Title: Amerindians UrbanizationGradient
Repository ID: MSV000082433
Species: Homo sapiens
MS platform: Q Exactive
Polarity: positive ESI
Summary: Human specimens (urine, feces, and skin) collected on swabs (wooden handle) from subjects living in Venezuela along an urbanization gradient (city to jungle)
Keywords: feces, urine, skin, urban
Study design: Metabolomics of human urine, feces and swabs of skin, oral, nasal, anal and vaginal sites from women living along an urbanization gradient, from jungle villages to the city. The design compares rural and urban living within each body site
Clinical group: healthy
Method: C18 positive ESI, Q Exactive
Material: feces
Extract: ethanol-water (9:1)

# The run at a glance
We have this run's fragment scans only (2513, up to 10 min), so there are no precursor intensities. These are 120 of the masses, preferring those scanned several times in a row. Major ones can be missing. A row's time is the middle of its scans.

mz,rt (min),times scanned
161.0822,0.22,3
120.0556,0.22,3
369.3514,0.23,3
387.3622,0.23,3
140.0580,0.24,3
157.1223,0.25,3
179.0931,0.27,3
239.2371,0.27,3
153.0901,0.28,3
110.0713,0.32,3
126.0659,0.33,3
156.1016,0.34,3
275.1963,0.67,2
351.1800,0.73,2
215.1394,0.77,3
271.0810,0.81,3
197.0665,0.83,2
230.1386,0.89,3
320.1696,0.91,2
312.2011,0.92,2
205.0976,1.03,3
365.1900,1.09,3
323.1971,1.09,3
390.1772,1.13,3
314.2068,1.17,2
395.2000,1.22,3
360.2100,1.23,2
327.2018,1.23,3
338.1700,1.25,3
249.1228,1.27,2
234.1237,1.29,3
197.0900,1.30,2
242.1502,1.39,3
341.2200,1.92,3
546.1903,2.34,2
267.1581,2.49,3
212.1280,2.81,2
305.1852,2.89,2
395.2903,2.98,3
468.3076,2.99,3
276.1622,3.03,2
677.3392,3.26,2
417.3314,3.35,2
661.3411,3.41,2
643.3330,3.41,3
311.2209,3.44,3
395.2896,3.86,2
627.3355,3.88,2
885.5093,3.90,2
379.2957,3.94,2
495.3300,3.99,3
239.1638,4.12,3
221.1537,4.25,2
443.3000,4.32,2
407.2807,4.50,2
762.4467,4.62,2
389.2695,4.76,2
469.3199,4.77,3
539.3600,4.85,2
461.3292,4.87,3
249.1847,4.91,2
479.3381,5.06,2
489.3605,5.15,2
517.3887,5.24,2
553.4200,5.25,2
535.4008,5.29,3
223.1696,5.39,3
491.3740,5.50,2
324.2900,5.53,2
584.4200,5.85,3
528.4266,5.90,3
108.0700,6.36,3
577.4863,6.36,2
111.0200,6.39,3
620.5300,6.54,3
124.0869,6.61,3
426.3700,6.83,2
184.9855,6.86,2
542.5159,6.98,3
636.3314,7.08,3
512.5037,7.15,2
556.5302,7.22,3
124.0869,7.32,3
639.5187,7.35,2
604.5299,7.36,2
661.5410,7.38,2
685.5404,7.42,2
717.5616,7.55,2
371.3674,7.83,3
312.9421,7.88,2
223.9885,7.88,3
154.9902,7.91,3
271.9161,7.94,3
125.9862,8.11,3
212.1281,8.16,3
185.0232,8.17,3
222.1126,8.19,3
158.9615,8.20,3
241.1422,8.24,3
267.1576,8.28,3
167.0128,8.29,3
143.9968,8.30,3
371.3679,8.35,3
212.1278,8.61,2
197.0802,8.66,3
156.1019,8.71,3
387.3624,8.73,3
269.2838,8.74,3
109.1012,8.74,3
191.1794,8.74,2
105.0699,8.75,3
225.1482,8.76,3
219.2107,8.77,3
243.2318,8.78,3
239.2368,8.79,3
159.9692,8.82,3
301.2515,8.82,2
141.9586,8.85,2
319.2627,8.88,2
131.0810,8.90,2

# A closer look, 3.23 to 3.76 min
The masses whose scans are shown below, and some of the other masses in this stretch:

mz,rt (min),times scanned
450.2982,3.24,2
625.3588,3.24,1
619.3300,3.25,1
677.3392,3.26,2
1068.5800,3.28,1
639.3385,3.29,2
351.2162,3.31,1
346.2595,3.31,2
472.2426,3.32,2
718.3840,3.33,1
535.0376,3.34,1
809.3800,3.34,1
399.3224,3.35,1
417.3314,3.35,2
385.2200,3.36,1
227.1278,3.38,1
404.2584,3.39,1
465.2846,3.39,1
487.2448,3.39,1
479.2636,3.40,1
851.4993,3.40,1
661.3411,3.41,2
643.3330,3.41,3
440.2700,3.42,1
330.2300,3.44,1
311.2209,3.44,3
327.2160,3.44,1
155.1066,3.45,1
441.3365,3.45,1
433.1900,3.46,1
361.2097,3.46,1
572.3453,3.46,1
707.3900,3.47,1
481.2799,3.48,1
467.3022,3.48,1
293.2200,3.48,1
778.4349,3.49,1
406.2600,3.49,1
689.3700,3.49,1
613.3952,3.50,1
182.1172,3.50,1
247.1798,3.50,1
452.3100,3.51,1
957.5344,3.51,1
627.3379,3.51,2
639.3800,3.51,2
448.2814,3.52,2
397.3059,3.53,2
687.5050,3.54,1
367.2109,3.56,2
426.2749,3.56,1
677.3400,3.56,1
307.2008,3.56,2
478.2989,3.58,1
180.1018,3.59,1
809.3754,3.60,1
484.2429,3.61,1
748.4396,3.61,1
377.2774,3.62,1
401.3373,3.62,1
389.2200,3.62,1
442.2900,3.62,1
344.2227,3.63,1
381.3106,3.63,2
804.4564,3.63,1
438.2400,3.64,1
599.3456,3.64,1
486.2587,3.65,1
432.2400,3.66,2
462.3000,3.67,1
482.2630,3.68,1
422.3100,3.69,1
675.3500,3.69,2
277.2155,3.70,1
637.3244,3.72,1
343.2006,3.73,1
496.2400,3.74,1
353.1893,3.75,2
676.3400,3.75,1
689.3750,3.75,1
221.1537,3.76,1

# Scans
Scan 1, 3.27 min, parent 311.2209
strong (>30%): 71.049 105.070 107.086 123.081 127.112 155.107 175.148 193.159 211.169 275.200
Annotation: Formula only (level 4): ion C18H31O4+; adduct uncertain.
Fragment ions: 275.200 C18H27O2+ (2 H2O lost); 211.169 C13H23O2+; 193.159 C13H21O+; 175.148 C13H19+; 155.107 C9H15O2+; 127.112 C8H15O+; 123.081 C8H11O+; 107.086 C8H11+; 105.070 C8H9+; 71.049 C4H7O+

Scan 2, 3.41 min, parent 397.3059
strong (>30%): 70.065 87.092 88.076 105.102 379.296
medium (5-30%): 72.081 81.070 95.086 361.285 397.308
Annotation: The ion is C22H41N2O4+. Confidence 0.95.
Fragment ions: 397.308 precursor; 379.296 C22H39N2O3+ (H2O lost); 361.285 C22H37N2O2+ (2 H2O lost); 105.102 C4H13N2O+; 95.086 C7H11+; 88.076 C4H10NO+; 87.092 C4H11N2+; 81.070 C6H9+; 72.081 C4H10N+; 70.065 C4H8N+

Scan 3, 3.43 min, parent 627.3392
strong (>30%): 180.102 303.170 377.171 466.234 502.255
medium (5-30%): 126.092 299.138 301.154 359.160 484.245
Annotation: Likely formula C33H46N4O8 ([M+H]+, ion C33H47N4O8+). Confidence 0.92.
Fragment ions: 502.255 C26H36N3O7+; 484.245 C26H34N3O6+; 466.234 C26H32N3O5+; 377.171 C19H25N2O6+; 359.160 C19H23N2O5+; 303.170 C17H23N2O3+; 301.154 C17H21N2O3+; 299.138 C17H19N2O3+; 180.102 C10H14NO2+; 126.092 C7H12NO+

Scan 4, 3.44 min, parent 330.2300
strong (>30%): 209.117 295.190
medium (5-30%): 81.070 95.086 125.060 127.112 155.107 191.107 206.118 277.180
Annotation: Likely formula C17H28O5 ([M+NH4]+, ion C17H32NO5+). Much of the strong signal is not assigned to this ion.

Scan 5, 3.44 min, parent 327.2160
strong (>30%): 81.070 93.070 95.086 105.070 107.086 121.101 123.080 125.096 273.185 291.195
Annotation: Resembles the [M+H-H2O]+ spectrum of FA 18:2;O3 (m/z 311.2217); the precursor differs by +O. 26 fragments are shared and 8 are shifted. That gives C18H31O5+. Likely change: an extra oxygen (hydroxylated or oxidized form). The formula is firmer than the structure.
Fragment ions: 291.195 C18H27O3+ (2 H2O lost); 273.185 C18H25O2+ (3 H2O lost); 125.096 C8H13O+; 123.080 C8H11O+; 107.086 C8H11+; 105.070 C8H9+; 95.086 C7H11+; 93.070 C7H9+; 81.070 C6H9+

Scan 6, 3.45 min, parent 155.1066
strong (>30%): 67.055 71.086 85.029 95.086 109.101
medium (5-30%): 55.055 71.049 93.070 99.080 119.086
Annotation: The ion is C9H15O2+. Confidence 1.00.
Fragment ions: 119.086 C9H11+ (2 H2O lost); 109.101 C8H13+ (CH2O2 lost); 99.080 C6H11O+ (C3H4O lost); 95.086 C7H11+ (C2H4O2 lost); 93.070 C7H9+ (C2H6O2 lost); 85.029 C4H5O2+ (C5H10 lost); 71.086 C5H11+ (C4H4O2 lost); 71.049 C4H7O+ (C5H8O lost); 67.055 C5H7+ (C4H8O2 lost); 55.055 C4H7+

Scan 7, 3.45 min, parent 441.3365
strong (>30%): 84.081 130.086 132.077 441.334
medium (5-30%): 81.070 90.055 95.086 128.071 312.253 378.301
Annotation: Low-mass fragments fit 95.086 C7H11+, 90.055 C3H8NO2+, 84.081 C5H10N+, 81.070 C6H9+. Commonly read as 84.081 (lysine or pipecolate immonium), though other structures fit. No confident formula. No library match.

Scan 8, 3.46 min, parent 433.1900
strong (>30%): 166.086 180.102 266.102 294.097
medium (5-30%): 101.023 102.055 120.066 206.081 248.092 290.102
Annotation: Low-mass fragments fit 120.066 C4H10NO3+, 102.055 C4H8NO2+, 101.023 C4H5O3+. Formula candidates: C21H29N4O4S+ 0.15. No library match.

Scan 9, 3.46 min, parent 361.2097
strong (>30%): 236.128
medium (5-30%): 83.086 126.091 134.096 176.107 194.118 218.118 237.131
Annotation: Low-mass fragments fit 134.096 C9H12N+, 83.086 C6H11+. No confident formula. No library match.

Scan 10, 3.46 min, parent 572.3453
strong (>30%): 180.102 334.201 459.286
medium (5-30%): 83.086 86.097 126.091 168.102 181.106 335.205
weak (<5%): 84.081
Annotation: Low-mass fragments fit 86.097 C5H12N+, 83.086 C6H11+. Formula candidates: C29H50NO10+ 0.11. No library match.

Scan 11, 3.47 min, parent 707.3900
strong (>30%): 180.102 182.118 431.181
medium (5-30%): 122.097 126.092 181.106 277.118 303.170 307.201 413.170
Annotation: Low-mass fragments fit 122.097 C8H12N+. No confident formula. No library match.

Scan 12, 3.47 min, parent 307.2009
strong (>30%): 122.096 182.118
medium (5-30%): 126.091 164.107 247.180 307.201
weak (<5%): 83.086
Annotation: Ion formula probably C17H27N2O3+. Confidence 0.51.
Fragment ions: 307.201 precursor; 247.180 C15H23N2O+ (C2H4O2 lost); 182.118 C10H16NO2+; 164.107 C10H14NO+; 126.091 C7H12NO+; 122.096 C8H12N+; 83.086 C6H11+

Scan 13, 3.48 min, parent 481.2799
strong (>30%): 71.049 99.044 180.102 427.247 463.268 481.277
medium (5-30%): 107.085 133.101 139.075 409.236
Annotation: Neutral losses: H2O to 463.268, 3 H2O to 427.247. Low-mass fragments fit 107.085 C8H11+, 71.049 C4H7O+. Formula candidates: C27H37N4O4+ 0.09. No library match.

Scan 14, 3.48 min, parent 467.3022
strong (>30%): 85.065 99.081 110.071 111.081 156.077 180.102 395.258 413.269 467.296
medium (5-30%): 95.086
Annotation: Neutral losses: 3 H2O to 413.269. Low-mass fragments fit 95.086 C7H11+. Formula candidates: C27H39N4O3+ 0.44. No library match.

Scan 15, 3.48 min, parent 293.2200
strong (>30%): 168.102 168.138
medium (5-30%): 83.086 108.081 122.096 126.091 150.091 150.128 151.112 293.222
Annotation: Low-mass fragments fit 83.086 C6H11+. No confident formula. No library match.

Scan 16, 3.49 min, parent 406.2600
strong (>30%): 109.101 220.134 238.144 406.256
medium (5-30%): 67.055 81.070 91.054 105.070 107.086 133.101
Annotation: Ion formula probably C23H36NO5+. Confidence 0.68.
Fragment ions: 406.256 precursor; 238.144 C13H20NO3+; 220.134 C13H18NO2+; 109.101 C8H13+; 107.086 C8H11+; 105.070 C8H9+; 91.054 C7H7+; 81.070 C6H9+

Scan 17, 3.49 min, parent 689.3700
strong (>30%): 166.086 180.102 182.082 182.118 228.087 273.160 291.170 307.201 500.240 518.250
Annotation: Ion formula probably C42H49N4O5+. Confidence 0.61.
Fragment ions: 518.250 C29H34N4O5+•; 500.240 C29H32N4O4+•; 307.201 C17H27N2O3+; 291.170 C16H23N2O3+; 273.160 C16H21N2O2+; 228.087 C10H14NO5+; 182.118 C10H16NO2+; 182.082 C9H12NO3+; 180.102 C10H14NO2+; 166.086 C9H12NO2+

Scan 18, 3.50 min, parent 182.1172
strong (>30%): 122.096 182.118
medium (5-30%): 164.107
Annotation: The ion is C10H16NO2+. Confidence 1.00.
Fragment ions: 182.118 precursor; 164.107 C10H14NO+ (H2O lost); 122.096 C8H12N+ (C2H4O2 lost)

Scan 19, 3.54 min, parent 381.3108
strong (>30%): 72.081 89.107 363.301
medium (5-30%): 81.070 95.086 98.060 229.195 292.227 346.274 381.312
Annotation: The ion is C22H41N2O3+. Confidence 1.00.
Fragment ions: 381.312 precursor; 363.301 C22H39N2O2+ (H2O lost); 346.274 C22H36NO2+ (H2O + NH3 lost); 292.227 C18H30NO2+ (C4H11NO lost); 98.060 C5H8NO+; 95.086 C7H11+; 89.107 C4H13N2+; 81.070 C6H9+; 72.081 C4H10N+

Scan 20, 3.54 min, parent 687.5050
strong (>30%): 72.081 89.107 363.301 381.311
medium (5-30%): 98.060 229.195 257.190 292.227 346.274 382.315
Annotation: Low-mass fragments fit 89.107 C4H13N2+, 72.081 C4H10N+. Formula candidates: C37H72N2O7P+ 0.14. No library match.

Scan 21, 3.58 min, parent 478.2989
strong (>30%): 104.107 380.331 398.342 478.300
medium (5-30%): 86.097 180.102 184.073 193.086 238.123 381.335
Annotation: Neutral losses: SO3 to 398.342. Formula candidates: C27H44NO4S+ 0.63. If C27H44NO4S+: fragments: 398.342 C27H44NO+, 380.331 C27H42N+, 238.123 C16H16NO+, 193.086 C11H13O3+, 180.102 C10H14NO2+, 104.107 C5H14NO+, 86.097 C5H12N+. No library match.

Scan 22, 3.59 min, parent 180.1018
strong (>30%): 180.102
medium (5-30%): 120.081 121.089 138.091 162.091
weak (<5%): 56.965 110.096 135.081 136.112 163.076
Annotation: The ion is C10H14NO2+. Confidence 0.99.
Fragment ions: 180.102 precursor; 163.076 C10H11O2+ (NH3 lost); 162.091 C10H12NO+ (H2O lost); 138.091 C8H12NO+ (C2H2O lost); 136.112 C9H14N+ (CO2 lost); 135.081 C9H11O+ (CH3NO lost); 120.081 C8H10N+ (C2H4O2 lost); 110.096 C7H12N+ (C3H2O2 lost)

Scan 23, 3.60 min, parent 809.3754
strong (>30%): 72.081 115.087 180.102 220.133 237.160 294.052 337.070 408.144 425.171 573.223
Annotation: Low-mass fragments fit 115.087 C5H11N2O+, 72.081 C4H10N+. No confident formula. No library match.

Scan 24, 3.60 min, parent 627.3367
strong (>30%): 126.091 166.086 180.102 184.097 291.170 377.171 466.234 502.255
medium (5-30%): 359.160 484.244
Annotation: Likely formula C33H46N4O8 ([M+H]+, ion C33H47N4O8+). Confidence 0.94. Likely class: Tetrapyrroles and derivatives.
Fragment ions: 502.255 C26H36N3O7+; 484.244 C26H34N3O6+; 466.234 C26H32N3O5+; 377.171 C19H25N2O6+; 359.160 C19H23N2O5+; 291.170 C16H23N2O3+; 184.097 C9H14NO3+; 180.102 C10H14NO2+; 166.086 C9H12NO2+; 126.091 C7H12NO+

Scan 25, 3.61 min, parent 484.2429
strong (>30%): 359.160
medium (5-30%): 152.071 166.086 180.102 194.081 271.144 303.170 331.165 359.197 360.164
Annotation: Likely formula C26H33N3O6 ([M+H]+, ion C26H34N3O6+). Confidence 0.93.
Fragment ions: 359.197 C20H27N2O4+; 359.160 C19H23N2O5+; 331.165 C18H23N2O4+; 303.170 C17H23N2O3+; 271.144 C16H19N2O2+; 194.081 C10H12NO3+; 180.102 C10H14NO2+; 166.086 C9H12NO2+; 152.071 C8H10NO2+

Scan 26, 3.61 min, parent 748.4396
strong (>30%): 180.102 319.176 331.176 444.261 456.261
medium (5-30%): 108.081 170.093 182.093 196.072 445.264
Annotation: Low-mass fragments fit 108.081 C7H10N+. No confident formula. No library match.

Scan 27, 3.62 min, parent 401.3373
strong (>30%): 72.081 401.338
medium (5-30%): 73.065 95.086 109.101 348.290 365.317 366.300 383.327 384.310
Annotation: Likely formula C22H44N2O4 ([M+H]+, ion C22H45N2O4+). Confidence 0.97.
Fragment ions: 401.338 precursor; 384.310 C22H42NO4+ (NH3 lost); 383.327 C22H43N2O3+ (H2O lost); 366.300 C22H40NO3+ (H2O + NH3 lost); 365.317 C22H41N2O2+ (2 H2O lost); 348.290 C22H38NO2+ (2 H2O + NH3 lost); 109.101 C8H13+; 95.086 C7H11+; 73.065 C4H9O+; 72.081 C4H10N+

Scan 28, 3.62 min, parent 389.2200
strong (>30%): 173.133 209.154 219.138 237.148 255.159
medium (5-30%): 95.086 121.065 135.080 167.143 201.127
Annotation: Likely formula C19H32O8 ([M+H]+, ion C19H33O8+). Confidence 0.97.
Fragment ions: 255.159 C14H23O4+; 237.148 C14H21O3+; 209.154 C13H21O2+; 201.127 C14H17O+; 173.133 C13H17+; 167.143 C11H19O+; 135.080 C9H11O+; 121.065 C8H9O+; 95.086 C7H11+

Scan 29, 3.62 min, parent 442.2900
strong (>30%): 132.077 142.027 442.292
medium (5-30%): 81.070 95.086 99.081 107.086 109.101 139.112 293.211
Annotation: Low-mass fragments fit 109.101 C8H13+, 107.086 C8H11+, 95.086 C7H11+, 81.070 C6H9+. No confident formula. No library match.

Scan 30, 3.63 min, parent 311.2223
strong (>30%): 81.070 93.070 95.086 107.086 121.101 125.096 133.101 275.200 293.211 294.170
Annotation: The ion is C18H31O4+. Confidence 1.00.
Fragment ions: 293.211 C18H29O3+ (H2O lost); 275.200 C18H27O2+ (2 H2O lost); 125.096 C8H13O+; 107.086 C8H11+; 95.086 C7H11+; 93.070 C7H9+; 81.070 C6H9+

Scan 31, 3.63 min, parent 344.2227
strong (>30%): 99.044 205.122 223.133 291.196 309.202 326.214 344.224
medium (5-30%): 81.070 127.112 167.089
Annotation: Ion formula probably C21H30NO3+. Confidence 0.74.
Fragment ions: 344.224 precursor; 291.196 C18H27O3+ (C3H3N lost); 223.133 C13H19O3+; 205.122 C13H17O2+; 127.112 C8H15O+; 99.044 C5H7O2+; 81.070 C6H9+
Structure candidates for C21H29NO3 [M+H]+, most likely first: CC1(O)CCC2C3CCC45OC4C(=O)C(C#N)CC5(C)C3CCC21C (0.05); CC1CC2C3CCC(O)C3(C)CCC2C2(C)CC(C#N)C(=O)C3OC132 (0.05); something else (0.90)

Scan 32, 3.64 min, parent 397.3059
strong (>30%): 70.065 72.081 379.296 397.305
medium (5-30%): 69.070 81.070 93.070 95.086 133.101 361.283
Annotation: Likely formula C22H40N2O4 ([M+H]+, ion C22H41N2O4+). Confidence 0.71.
Fragment ions: 397.305 precursor; 379.296 C22H39N2O3+ (H2O lost); 361.283 C22H37N2O2+ (2 H2O lost); 95.086 C7H11+; 93.070 C7H9+; 81.070 C6H9+; 72.081 C4H10N+; 70.065 C4H8N+; 69.070 C5H9+

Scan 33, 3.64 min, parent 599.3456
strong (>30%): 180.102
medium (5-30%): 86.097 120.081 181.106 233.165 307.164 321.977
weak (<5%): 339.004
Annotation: Low-mass fragments fit 120.081 C8H10N+, 86.097 C5H12N+. No confident formula. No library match.

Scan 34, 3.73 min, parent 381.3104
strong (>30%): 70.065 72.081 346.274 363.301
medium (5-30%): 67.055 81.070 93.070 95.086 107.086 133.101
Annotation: Likely formula C22H40N2O3 ([M+H]+, ion C22H41N2O3+). Confidence 0.88.
Fragment ions: 363.301 C22H39N2O2+ (H2O lost); 346.274 C22H36NO2+ (H2O + NH3 lost); 107.086 C8H11+; 95.086 C7H11+; 93.070 C7H9+; 81.070 C6H9+; 72.081 C4H10N+; 70.065 C4H8N+; 67.055 C5H7+
Structure candidates for C22H40N2O3 [M+H]+, most likely first: CCCCCC(O)C=CC1CCC(=O)C1CCCCC(=O)NCCCCN (in silico) (0.10); something else (0.90)

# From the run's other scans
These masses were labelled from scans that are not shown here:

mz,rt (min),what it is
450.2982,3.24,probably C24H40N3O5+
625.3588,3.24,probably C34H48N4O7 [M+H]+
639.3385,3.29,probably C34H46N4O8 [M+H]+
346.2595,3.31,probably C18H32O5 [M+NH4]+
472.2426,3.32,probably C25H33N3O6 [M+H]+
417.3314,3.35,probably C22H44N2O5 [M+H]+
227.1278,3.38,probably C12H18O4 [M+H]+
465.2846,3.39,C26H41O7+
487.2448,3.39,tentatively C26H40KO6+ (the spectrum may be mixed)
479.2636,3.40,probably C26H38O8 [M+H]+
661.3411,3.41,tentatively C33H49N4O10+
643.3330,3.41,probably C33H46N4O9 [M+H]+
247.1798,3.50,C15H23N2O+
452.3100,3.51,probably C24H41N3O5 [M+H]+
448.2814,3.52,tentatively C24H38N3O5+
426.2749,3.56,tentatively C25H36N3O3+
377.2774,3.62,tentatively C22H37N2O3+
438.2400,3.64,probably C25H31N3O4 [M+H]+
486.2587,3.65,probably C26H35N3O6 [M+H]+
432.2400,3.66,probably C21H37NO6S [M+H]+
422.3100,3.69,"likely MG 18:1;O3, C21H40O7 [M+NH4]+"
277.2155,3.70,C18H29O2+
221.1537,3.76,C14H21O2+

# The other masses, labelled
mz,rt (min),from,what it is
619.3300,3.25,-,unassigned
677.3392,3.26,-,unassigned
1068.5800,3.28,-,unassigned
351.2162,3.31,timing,probably [M+Na]+ of the molecule that gives 346.2595 (C18H32O5)
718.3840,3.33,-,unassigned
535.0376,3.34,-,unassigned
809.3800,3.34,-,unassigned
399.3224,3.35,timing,probably [M+H-H2O]+ of the molecule that gives 417.3314 (C22H44N2O5)
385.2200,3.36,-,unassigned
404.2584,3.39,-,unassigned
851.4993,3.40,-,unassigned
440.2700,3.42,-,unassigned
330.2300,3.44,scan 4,probably C17H28O5 [M+NH4]+ (the spectrum may be mixed)
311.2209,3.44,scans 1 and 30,C18H31O4+
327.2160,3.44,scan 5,C18H31O5+
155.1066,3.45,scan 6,C9H15O2+
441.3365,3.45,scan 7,unassigned
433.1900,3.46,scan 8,unassigned
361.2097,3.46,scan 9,unassigned
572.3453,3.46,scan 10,unassigned
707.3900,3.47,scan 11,unassigned
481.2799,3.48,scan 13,unassigned
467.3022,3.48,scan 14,unassigned
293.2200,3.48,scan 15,unassigned
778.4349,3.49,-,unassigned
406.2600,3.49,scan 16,tentatively C23H36NO5+
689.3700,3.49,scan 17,tentatively C42H49N4O5+
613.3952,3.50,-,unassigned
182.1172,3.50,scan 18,C10H16NO2+
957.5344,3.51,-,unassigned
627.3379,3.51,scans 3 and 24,probably C33H46N4O8 [M+H]+
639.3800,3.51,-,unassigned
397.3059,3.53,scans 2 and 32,probably C22H40N2O4 [M+H]+
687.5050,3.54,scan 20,unassigned
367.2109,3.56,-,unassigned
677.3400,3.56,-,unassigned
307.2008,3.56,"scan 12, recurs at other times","tentatively C17H27N2O3+ (perhaps background, or a peak's tail)"
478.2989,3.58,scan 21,unassigned
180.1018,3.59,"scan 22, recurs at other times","C10H14NO2+ (perhaps background, or a peak's tail)"
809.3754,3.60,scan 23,unassigned
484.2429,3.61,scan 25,probably C26H33N3O6 [M+H]+
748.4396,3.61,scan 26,unassigned
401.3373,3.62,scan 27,probably C22H44N2O4 [M+H]+
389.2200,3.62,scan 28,probably C19H32O8 [M+H]+
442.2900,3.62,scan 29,unassigned
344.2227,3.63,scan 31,tentatively C21H30NO3+
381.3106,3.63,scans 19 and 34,probably C22H40N2O3 [M+H]+
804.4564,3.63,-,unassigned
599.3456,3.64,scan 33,unassigned
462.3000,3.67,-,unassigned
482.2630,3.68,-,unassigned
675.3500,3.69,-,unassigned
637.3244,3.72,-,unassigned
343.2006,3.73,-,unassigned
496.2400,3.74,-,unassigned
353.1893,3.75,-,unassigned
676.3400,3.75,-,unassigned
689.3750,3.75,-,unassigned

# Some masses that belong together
- At 3.31 min, 2 masses probably come from one molecule, C18H32O5: 346.2595 [M+NH4]+ and 351.2162 [M+Na]+.
- At 3.35 min, 2 masses probably come from one molecule, C22H44N2O5: 417.3314 [M+H]+ and 399.3224 [M+H-H2O]+.